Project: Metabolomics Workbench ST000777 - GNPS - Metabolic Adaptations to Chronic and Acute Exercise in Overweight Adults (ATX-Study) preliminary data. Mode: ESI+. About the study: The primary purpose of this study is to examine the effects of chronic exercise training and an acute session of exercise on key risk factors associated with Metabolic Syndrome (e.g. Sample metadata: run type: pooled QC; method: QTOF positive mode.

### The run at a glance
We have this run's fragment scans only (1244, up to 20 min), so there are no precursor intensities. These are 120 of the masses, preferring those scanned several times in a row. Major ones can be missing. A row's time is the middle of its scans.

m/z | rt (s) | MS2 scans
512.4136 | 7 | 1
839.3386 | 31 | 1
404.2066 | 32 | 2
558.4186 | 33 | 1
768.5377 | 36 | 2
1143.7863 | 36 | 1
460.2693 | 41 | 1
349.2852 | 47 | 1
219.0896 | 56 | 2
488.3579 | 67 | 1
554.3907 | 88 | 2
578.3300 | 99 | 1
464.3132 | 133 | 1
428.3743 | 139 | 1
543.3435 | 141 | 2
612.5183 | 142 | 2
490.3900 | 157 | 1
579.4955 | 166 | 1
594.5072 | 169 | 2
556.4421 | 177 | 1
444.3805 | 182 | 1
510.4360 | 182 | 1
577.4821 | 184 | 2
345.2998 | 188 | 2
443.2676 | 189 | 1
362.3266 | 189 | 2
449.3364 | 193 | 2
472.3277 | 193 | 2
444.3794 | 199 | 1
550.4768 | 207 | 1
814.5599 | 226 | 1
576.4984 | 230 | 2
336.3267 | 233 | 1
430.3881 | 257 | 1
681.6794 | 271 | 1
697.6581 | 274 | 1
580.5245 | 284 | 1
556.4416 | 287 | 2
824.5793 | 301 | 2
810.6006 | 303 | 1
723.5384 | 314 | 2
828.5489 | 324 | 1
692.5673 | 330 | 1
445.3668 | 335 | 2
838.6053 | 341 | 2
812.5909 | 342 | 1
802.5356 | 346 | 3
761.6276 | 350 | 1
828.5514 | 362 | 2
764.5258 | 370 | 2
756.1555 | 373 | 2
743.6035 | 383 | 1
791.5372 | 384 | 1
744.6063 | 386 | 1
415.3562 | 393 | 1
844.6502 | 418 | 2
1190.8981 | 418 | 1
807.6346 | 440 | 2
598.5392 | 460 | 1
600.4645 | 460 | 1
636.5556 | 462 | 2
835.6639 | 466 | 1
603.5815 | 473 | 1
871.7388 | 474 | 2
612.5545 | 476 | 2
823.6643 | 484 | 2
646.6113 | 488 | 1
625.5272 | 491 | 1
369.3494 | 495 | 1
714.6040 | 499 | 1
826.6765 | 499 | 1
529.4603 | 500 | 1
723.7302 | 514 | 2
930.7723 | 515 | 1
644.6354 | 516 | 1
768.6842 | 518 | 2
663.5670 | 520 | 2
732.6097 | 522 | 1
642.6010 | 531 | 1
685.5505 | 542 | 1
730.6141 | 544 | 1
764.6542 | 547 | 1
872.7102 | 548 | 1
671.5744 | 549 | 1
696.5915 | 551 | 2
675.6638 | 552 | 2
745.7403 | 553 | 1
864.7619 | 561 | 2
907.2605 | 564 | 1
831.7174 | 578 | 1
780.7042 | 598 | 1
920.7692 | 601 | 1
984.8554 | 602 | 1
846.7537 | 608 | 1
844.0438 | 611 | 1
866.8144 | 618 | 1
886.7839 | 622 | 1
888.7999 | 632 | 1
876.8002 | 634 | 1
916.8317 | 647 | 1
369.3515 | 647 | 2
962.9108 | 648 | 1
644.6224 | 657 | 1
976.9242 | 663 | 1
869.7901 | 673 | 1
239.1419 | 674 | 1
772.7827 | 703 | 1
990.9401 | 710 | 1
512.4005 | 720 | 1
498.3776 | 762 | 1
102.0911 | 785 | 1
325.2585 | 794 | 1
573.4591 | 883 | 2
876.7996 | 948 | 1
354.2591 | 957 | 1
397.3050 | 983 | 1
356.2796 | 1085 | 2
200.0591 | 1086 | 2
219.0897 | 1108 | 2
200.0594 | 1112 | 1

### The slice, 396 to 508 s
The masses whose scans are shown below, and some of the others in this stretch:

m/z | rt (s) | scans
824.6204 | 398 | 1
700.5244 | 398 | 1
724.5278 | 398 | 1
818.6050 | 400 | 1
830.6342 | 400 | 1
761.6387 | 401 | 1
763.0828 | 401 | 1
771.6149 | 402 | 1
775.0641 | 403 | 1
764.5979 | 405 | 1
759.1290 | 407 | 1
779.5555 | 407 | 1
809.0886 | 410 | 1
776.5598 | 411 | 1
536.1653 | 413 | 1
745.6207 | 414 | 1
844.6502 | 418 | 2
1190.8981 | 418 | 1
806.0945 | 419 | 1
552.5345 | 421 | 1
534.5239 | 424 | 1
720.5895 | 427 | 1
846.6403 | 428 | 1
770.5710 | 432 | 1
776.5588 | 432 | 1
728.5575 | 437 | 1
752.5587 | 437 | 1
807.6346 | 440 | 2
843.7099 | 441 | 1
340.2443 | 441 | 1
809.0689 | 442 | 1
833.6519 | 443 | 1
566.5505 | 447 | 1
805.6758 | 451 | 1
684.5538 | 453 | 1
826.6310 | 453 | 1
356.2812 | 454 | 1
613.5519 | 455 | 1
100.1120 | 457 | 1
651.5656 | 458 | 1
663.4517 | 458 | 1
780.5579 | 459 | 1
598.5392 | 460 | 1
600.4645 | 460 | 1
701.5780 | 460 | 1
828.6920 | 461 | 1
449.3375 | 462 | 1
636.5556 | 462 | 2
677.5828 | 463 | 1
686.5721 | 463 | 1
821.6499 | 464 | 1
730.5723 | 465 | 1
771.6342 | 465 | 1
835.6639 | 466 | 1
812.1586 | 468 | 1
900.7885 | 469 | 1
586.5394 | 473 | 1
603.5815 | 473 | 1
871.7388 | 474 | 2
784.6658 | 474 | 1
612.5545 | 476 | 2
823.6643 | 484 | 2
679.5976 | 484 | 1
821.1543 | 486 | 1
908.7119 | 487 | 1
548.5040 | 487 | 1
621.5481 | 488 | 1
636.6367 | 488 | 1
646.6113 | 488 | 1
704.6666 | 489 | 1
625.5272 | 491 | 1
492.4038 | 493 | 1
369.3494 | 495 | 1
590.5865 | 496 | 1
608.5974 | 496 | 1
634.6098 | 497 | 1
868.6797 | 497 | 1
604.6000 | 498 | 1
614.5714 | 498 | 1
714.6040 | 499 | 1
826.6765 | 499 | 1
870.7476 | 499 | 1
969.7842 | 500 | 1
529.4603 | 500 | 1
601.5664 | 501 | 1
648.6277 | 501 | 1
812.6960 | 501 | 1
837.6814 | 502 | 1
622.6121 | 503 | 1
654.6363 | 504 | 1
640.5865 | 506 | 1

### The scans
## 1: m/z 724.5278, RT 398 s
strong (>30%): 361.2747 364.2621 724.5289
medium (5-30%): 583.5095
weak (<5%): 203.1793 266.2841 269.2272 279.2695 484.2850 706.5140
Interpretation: Tentatively the lipid PE O-36:5 (C41H74NO7P, [M+H]+). (p = 0.59).
Peak assignments: 203.1793 C15H23+; 266.2841 C18H36N+; 269.2272 C20H29+; 279.2695 C19H35O+; 361.2747 C23H37O3+; 364.2621 C18H39NO4P+; 484.2850 C25H43NO6P+; 583.5095 C39H67O3+ loss of C2H8NO4P; 724.5289 C41H75NO7P+ (precursor)

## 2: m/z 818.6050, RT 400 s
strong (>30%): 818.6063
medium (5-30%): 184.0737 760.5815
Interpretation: Ion C48H85NO7P+, likely [M+H]+ of C48H84NO7P; structure open. (p = 0.80).
Peak assignments: 184.0737 C5H15NO4P+; 760.5815 C46H81O6P+•; 818.6063 C48H85NO7P+ (precursor)

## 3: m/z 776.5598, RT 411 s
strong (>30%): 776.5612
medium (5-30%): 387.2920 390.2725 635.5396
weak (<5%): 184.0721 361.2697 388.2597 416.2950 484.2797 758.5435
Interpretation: Composition C45H79NO7P+; not identified further. A better scan would help confirm this.

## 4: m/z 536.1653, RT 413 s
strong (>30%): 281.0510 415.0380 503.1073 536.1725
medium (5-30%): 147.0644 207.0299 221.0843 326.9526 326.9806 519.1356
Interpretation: Reads as siloxane background ion. (p = 0.95)

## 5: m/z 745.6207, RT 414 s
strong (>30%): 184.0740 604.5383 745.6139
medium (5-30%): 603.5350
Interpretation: Candidate ion formulas, none certain: C42H86N2O6P+ 0.70.

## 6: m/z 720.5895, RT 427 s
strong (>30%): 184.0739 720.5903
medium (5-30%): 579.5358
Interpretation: Likely the lipid PC O-32:0 (C40H82NO7P, [M+H]+). (p = 0.85).
Peak assignments: 184.0739 C5H15NO4P+; 579.5358 C37H71O4+; 720.5903 C40H83NO7P+ (precursor)

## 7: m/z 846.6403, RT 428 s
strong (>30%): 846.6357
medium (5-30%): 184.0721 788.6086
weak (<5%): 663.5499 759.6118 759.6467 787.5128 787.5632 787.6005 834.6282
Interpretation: Tentative composition C50H89NO7P+. (p = 0.83).
Peak assignments: 759.6467 C48H88O4P+ loss of C2HNO3; 787.5632 C47H80O7P+ loss of C3H9N; 787.6005 C48H84O6P+ loss of C2H5NO; 788.6086 C48H85O6P+•; 846.6357 C50H89NO7P+ (precursor)

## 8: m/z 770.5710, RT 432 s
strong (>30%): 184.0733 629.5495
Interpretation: Tentative composition C43H81NO8P+. (p = 0.82). Likely class: Glycerophospholipids.
Peak assignments: 184.0733 C5H15NO4P+; 629.5495 C41H73O4+ loss of C2H8NO4P

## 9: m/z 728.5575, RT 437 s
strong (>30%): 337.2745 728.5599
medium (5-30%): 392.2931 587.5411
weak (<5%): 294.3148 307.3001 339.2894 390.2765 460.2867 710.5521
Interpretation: Tentatively the lipid PE O-36:3 (C41H78NO7P, [M+H]+). (p = 0.52).
Peak assignments: 294.3148 C20H40N+; 307.3001 C21H39O+; 337.2745 C21H37O3+; 339.2894 C21H39O3+; 390.2765 C20H41NO4P+; 392.2931 C20H43NO4P+; 587.5411 C39H71O3+ loss of C2H8NO4P; 710.5521 C41H77NO6P+ loss of H2O; 728.5599 C41H79NO7P+ (precursor)

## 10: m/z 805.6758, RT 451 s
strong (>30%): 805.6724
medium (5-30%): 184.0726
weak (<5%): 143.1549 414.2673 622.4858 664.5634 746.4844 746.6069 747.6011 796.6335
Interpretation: Neutral losses: C3H9N to 746.6069. Small ions: 143.1549 C8H19N2+.

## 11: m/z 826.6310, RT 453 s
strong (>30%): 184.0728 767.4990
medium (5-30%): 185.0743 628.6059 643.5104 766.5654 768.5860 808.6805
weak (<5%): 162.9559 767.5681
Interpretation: Tentative composition C47H89NO8P+. (p = 0.75).
Peak assignments: 628.6059 C42H78NO2+ loss of C5H11O6P; 643.5104 C37H72O6P+ loss of C10H17NO2

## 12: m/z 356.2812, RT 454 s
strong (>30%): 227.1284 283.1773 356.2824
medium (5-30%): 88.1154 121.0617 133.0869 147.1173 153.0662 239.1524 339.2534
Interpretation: [M+NH4]+ of C20H34O4; a weak lead is CC(C)(C)CC(C)(C)c1ccc(OCCOCCOCCO)cc1 or something close to it. (p = 0.52).
Peak assignments: 147.1173 C11H15+; 227.1284 C12H19O4+ loss of C8H19N; 239.1524 C13H21NO3+•; 339.2534 C20H35O4+ loss of NH3; 356.2824 C20H38NO4+ (precursor)
Possible structures for C20H34O4 [M+NH4]+ (probability): CC(C)(C)CC(C)(C)c1ccc(OCCOCCOCCO)cc1 (40%); not listed (60%)

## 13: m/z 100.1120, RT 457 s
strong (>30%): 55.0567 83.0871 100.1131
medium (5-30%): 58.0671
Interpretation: Composition C6H14N+; not identified further. A better scan would help confirm this.

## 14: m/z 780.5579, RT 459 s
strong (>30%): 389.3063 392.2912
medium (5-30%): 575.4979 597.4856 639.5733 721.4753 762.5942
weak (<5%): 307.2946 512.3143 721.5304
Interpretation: Tentative composition C44H79NO8P+. (p = 0.79).
Peak assignments: 389.3063 C25H41O3+; 392.2912 C24H40O4+•; 597.4856 C32H70O7P+ loss of C12H9NO; 639.5733 C43H75O3+ loss of CH4NO5P

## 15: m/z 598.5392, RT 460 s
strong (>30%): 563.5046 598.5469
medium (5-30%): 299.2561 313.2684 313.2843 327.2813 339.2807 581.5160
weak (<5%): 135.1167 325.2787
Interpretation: Ion C36H72NO5+, likely [M+NH4]+ of C36H68O5; structure open. (p = 0.93). Likely class: Glycerolipids. A better scan would help confirm this.
Peak assignments: 135.1167 C10H15+; 563.5046 C36H67O4+ loss of H2O + NH3; 581.5160 C36H69O5+ loss of NH3; 598.5469 C36H72NO5+ (precursor)

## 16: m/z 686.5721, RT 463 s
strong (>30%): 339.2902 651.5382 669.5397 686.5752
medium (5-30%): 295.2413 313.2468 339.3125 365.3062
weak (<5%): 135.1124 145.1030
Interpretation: Tentative composition C43H76NO5+. (p = 0.88). Likely class: Glycerolipids. A better scan would help confirm this.
Peak assignments: 295.2413 C22H31+; 339.2902 C21H39O3+; 365.3062 C23H41O3+; 651.5382 C43H71O4+ loss of H2O + NH3; 686.5752 C43H76NO5+ (precursor)

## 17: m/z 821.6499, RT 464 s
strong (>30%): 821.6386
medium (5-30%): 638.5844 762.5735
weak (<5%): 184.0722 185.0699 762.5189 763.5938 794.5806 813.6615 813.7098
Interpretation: Composition C46H91N2NaO6P+; not identified further. A better scan would help confirm this.

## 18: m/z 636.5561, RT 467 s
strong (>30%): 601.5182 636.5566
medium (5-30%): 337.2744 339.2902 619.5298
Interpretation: Ion C39H74NO5+, likely [M+NH4]+ of C39H70O5; structure open. (p = 0.99).
Peak assignments: 337.2744 C21H37O3+; 339.2902 C21H39O3+; 601.5182 C39H69O4+ loss of H2O + NH3; 619.5298 C39H71O5+ loss of NH3; 636.5566 C39H74NO5+ (precursor)

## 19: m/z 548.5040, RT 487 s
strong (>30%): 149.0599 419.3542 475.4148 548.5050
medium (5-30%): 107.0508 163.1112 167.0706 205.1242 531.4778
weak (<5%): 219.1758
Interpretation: Likely Irganox 1076, CCCCCCCCCCCCCCCCCCOC(=O)CCc1cc(C(C)(C)C)c(O)c(C(C)(C)C)c1 or a close isomer (C35H62O3, [M+NH4]+). (p = 0.87).
Peak assignments: 149.0599 C9H9O2+; 167.0706 C9H11O3+; 419.3542 C27H47O3+ loss of C8H19N; 475.4148 C31H55O3+ loss of C4H11N; 531.4778 C35H63O3+ loss of NH3; 548.5050 C35H66NO3+ (precursor)
Possible structures for C35H62O3 [M+NH4]+ (probability): Irganox 1076, CCCCCCCCCCCCCCCCCCOC(=O)CCc1cc(C(C)(C)C)c(O)c(C(C)(C)C)c1 (43%); octadecyl 3-(2,3-ditert-butyl-4-hydroxyphenyl)propanoate, CCCCCCCCCCCCCCCCCCOC(=O)CCc1ccc(O)c(C(C)(C)C)c1C(C)(C)C (3%); not listed (54%)

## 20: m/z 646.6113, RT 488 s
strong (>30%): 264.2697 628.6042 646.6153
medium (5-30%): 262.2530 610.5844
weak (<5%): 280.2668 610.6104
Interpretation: Ion C42H80NO3+, likely [M+H]+ of C42H79NO3; structure open. (p = 0.99). Likely class: Sphingolipids.
Peak assignments: 262.2530 C18H32N+; 264.2697 C18H34N+; 628.6042 C42H78NO2+ loss of H2O; 646.6153 C42H80NO3+ (precursor)

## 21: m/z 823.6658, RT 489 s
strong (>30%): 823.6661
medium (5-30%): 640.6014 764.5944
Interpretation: [M+Na]+ of SM 41:1;O2, C46H93N2O6P. (p = 0.95).
Peak assignments: 764.5944 C43H84NNaO6P+ loss of C3H9N; 823.6661 C46H93N2NaO6P+ (precursor)

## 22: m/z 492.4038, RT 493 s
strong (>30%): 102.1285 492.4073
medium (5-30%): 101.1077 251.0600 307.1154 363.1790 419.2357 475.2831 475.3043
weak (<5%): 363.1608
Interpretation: Tentative composition C30H54NO4+. A better scan would help confirm this. (p = 0.80)

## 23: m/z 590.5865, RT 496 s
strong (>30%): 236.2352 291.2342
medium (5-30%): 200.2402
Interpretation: Tentative composition C39H76NO2+.

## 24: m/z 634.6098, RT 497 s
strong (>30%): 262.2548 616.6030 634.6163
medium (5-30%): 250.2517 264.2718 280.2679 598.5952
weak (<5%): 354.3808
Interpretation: Ion C41H80NO3+, likely [M+H]+ of C41H79NO3; structure open. (p = 0.99).
Peak assignments: 262.2548 C18H32N+; 598.5952 C41H76NO+ loss of 2 H2O; 616.6030 C41H78NO2+ loss of H2O; 634.6163 C41H80NO3+ (precursor)

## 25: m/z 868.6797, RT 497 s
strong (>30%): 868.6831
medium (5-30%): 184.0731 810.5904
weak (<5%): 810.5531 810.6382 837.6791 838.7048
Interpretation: PC 42:3, C50H94NO8P, [M+H]+; phosphatidylcholine by its class-specific fragments. Only the total of carbons and double bonds is known.
Peak assignments: 184.0731 C5H15NO4P+; 810.6382 C47H89NO7P+ loss of C3H6O; 868.6831 C50H95NO8P+ (precursor)

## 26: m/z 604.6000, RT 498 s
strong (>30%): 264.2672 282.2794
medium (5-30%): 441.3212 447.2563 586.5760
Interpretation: Cer 18:1;O2/22:0, C40H79NO3, [M+H-H2O]+; ceramide by its class-specific fragments. Double-bond positions are not determined.
Peak assignments: 282.2794 C18H36NO+

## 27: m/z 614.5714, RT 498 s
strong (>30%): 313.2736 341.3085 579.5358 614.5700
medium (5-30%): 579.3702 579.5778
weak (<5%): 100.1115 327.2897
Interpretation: Level 3: DG 16:0_18:0 | C37H72O5 | [M+NH4]+.
Peak assignments: 313.2736 C19H37O3+; 327.2897 C20H39O3+; 579.5358 C37H71O4+ loss of H2O + NH3; 614.5700 C37H76NO5+ (precursor)

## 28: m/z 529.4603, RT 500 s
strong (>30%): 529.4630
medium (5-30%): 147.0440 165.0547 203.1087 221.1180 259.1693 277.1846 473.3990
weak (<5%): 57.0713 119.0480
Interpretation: [M+H]+ of C35H60O3; a weak lead is CCCCCCCCCCCCCCCCCCOC(=O)C=Cc1cc(C(C)(C)C)c(O)c(C(C)(C)C)c1 or something close to it. (p = 0.69). Likely class: Fatty Acyls.
Peak assignments: 147.0440 C9H7O2+; 165.0547 C9H9O3+; 221.1180 C13H17O3+; 259.1693 C17H23O2+; 473.3990 C31H53O3+ loss of C4H8; 529.4630 C35H61O3+ (precursor)

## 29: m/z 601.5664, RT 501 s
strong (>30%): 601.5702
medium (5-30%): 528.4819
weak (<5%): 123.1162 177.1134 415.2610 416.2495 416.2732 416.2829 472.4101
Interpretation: Candidate ion formulas, none certain: C39H73N2O2+ 0.24.

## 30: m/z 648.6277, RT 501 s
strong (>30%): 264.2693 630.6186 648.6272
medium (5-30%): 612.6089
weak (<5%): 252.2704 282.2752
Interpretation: Composition C42H82NO3+; not identified further. (p = 1.00). Likely class: Sphingolipids.
Peak assignments: 252.2704 C17H34N+; 264.2693 C18H34N+; 612.6089 C42H78NO+ loss of 2 H2O; 630.6186 C42H80NO2+ loss of H2O; 648.6272 C42H82NO3+ (precursor)

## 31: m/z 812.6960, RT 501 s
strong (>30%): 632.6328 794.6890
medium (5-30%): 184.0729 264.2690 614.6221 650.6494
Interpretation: Composition C48H94NO8+; not identified further. (p = 1.00). Likely class: Sphingolipids.
Peak assignments: 264.2690 C18H34N+; 614.6221 C42H80NO+ loss of C6H14O7; 632.6328 C42H82NO2+ loss of C6H12O6; 650.6494 C42H84NO3+ loss of C6H10O5; 794.6890 C48H92NO7+ loss of H2O

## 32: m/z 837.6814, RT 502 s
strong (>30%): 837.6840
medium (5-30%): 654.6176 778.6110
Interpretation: Ion C47H95N2NaO6P+, likely [M+Na]+ of C47H95N2O6P; structure open. (p = 0.86). Likely class: Sphingolipids.
Peak assignments: 778.6110 C44H86NNaO6P+ loss of C3H9N; 837.6840 C47H95N2NaO6P+ (precursor)

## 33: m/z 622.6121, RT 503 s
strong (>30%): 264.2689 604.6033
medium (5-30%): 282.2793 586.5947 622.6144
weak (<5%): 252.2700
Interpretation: ceramide; Cer 18:1;O2/22:0; C40H79NO3; [M+H]+. Double-bond positions are not determined.
Peak assignments: 252.2700 C17H34N+; 264.2689 C18H34N+; 282.2793 C18H36NO+; 586.5947 C40H76NO+ loss of 2 H2O; 604.6033 C40H78NO2+ loss of H2O; 622.6144 C40H80NO3+ (precursor)

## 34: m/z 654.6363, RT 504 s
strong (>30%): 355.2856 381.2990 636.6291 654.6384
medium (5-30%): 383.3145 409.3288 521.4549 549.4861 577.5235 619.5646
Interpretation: Neutral losses: H2O to 636.6291.

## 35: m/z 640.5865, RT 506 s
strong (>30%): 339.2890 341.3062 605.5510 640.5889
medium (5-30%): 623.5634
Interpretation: [M+NH4]+ of DG 18:0_18:1, C39H74O5 (rule-based lipid annotation). Double-bond positions are not determined.
Peak assignments: 339.2890 C21H39O3+; 341.3062 C21H41O3+; 605.5510 C39H73O4+ loss of H2O + NH3; 623.5634 C39H75O5+ loss of NH3; 640.5889 C39H78NO5+ (precursor)

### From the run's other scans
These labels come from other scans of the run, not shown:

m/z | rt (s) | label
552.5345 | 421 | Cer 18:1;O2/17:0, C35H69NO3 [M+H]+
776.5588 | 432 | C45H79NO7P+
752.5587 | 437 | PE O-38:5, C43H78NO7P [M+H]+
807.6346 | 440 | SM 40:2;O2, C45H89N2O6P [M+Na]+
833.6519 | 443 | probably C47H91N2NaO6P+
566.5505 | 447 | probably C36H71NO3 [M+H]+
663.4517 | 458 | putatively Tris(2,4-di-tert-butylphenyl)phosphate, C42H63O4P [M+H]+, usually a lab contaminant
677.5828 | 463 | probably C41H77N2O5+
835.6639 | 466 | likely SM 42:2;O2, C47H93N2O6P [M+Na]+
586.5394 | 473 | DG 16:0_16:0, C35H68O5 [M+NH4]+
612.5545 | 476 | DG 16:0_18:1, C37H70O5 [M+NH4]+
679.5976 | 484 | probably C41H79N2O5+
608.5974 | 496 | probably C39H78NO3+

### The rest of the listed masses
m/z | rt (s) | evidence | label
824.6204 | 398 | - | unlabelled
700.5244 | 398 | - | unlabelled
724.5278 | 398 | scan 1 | tentatively PE O-36:5, C41H74NO7P [M+H]+
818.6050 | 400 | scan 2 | probably C48H84NO7P [M+H]+
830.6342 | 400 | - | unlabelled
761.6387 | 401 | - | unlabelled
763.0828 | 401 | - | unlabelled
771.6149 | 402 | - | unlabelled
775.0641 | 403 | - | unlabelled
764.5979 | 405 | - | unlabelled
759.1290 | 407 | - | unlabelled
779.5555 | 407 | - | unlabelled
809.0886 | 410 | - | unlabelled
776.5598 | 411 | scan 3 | probably C45H79NO7P+
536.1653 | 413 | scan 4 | probably a siloxane background ion
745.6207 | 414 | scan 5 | unlabelled
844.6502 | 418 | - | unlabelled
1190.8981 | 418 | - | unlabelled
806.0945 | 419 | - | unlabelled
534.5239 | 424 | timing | probably [M+H-H2O]+ of the molecule that gives 552.5345 (Cer 18:1;O2/17:0)
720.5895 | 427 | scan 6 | likely PC O-32:0, C40H82NO7P [M+H]+
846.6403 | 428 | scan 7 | tentatively C50H89NO7P+
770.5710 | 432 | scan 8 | tentatively C43H81NO8P+
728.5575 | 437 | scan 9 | tentatively PE O-36:3, C41H78NO7P [M+H]+
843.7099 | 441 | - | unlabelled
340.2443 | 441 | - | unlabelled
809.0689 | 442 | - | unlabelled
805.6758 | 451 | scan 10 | unlabelled
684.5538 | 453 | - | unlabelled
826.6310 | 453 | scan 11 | tentatively C47H89NO8P+
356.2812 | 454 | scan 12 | tentatively CC(C)(C)CC(C)(C)c1ccc(OCCOCCOCCO)cc1 or an isomer, C20H34O4 [M+NH4]+, usually a lab contaminant
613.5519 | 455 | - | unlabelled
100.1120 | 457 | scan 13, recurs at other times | probably C6H14N+ (perhaps background, or a peak's tail)
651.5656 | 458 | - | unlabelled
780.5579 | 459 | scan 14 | tentatively C44H79NO8P+
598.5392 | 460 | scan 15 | probably C36H68O5 [M+NH4]+
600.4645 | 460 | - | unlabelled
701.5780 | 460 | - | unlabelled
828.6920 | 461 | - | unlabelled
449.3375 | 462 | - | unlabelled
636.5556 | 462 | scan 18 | probably C39H70O5 [M+NH4]+
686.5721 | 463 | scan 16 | tentatively C43H76NO5+
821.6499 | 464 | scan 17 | probably C46H91N2NaO6P+
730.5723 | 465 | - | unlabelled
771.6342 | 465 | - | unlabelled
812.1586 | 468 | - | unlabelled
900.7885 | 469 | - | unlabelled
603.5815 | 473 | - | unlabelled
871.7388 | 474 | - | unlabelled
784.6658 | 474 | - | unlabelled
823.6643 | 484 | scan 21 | SM 41:1;O2, C46H93N2O6P [M+Na]+
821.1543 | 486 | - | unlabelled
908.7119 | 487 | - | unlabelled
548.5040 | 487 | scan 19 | likely Irganox 1076 or an isomer, C35H62O3 [M+NH4]+, usually a lab contaminant
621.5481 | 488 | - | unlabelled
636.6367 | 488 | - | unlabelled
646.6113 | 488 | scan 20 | probably C42H79NO3 [M+H]+
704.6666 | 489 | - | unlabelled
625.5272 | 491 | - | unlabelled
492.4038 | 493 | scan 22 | tentatively C30H54NO4+
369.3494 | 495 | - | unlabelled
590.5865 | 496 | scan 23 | tentatively C39H76NO2+
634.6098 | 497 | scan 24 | probably C41H79NO3 [M+H]+
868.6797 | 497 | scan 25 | PC 42:3, C50H94NO8P [M+H]+
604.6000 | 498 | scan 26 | Cer 18:1;O2/22:0, C40H79NO3 [M+H-H2O]+
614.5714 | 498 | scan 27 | DG 16:0_18:0, C37H72O5 [M+NH4]+
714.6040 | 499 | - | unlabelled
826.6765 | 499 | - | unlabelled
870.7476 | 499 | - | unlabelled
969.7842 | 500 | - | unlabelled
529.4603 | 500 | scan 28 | tentatively CCCCCCCCCCCCCCCCCCOC(=O)C=Cc1cc(C(C)(C)C)c(O)c(C(C)(C)C)c1 or an isomer, C35H60O3 [M+H]+, usually a lab contaminant
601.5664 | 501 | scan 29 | unlabelled
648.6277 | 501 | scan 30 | C42H82NO3+
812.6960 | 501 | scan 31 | C48H94NO8+
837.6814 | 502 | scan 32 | probably C47H95N2O6P [M+Na]+
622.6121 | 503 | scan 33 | Cer 18:1;O2/22:0, C40H79NO3 [M+H]+
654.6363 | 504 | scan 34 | unlabelled
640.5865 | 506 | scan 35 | DG 18:0_18:1, C39H74O5 [M+NH4]+

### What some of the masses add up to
- At 421 s, 2 masses probably come from one molecule, Cer 18:1;O2/17:0 (C35H69NO3): 552.5345 [M+H]+ and 534.5239 [M+H-H2O]+.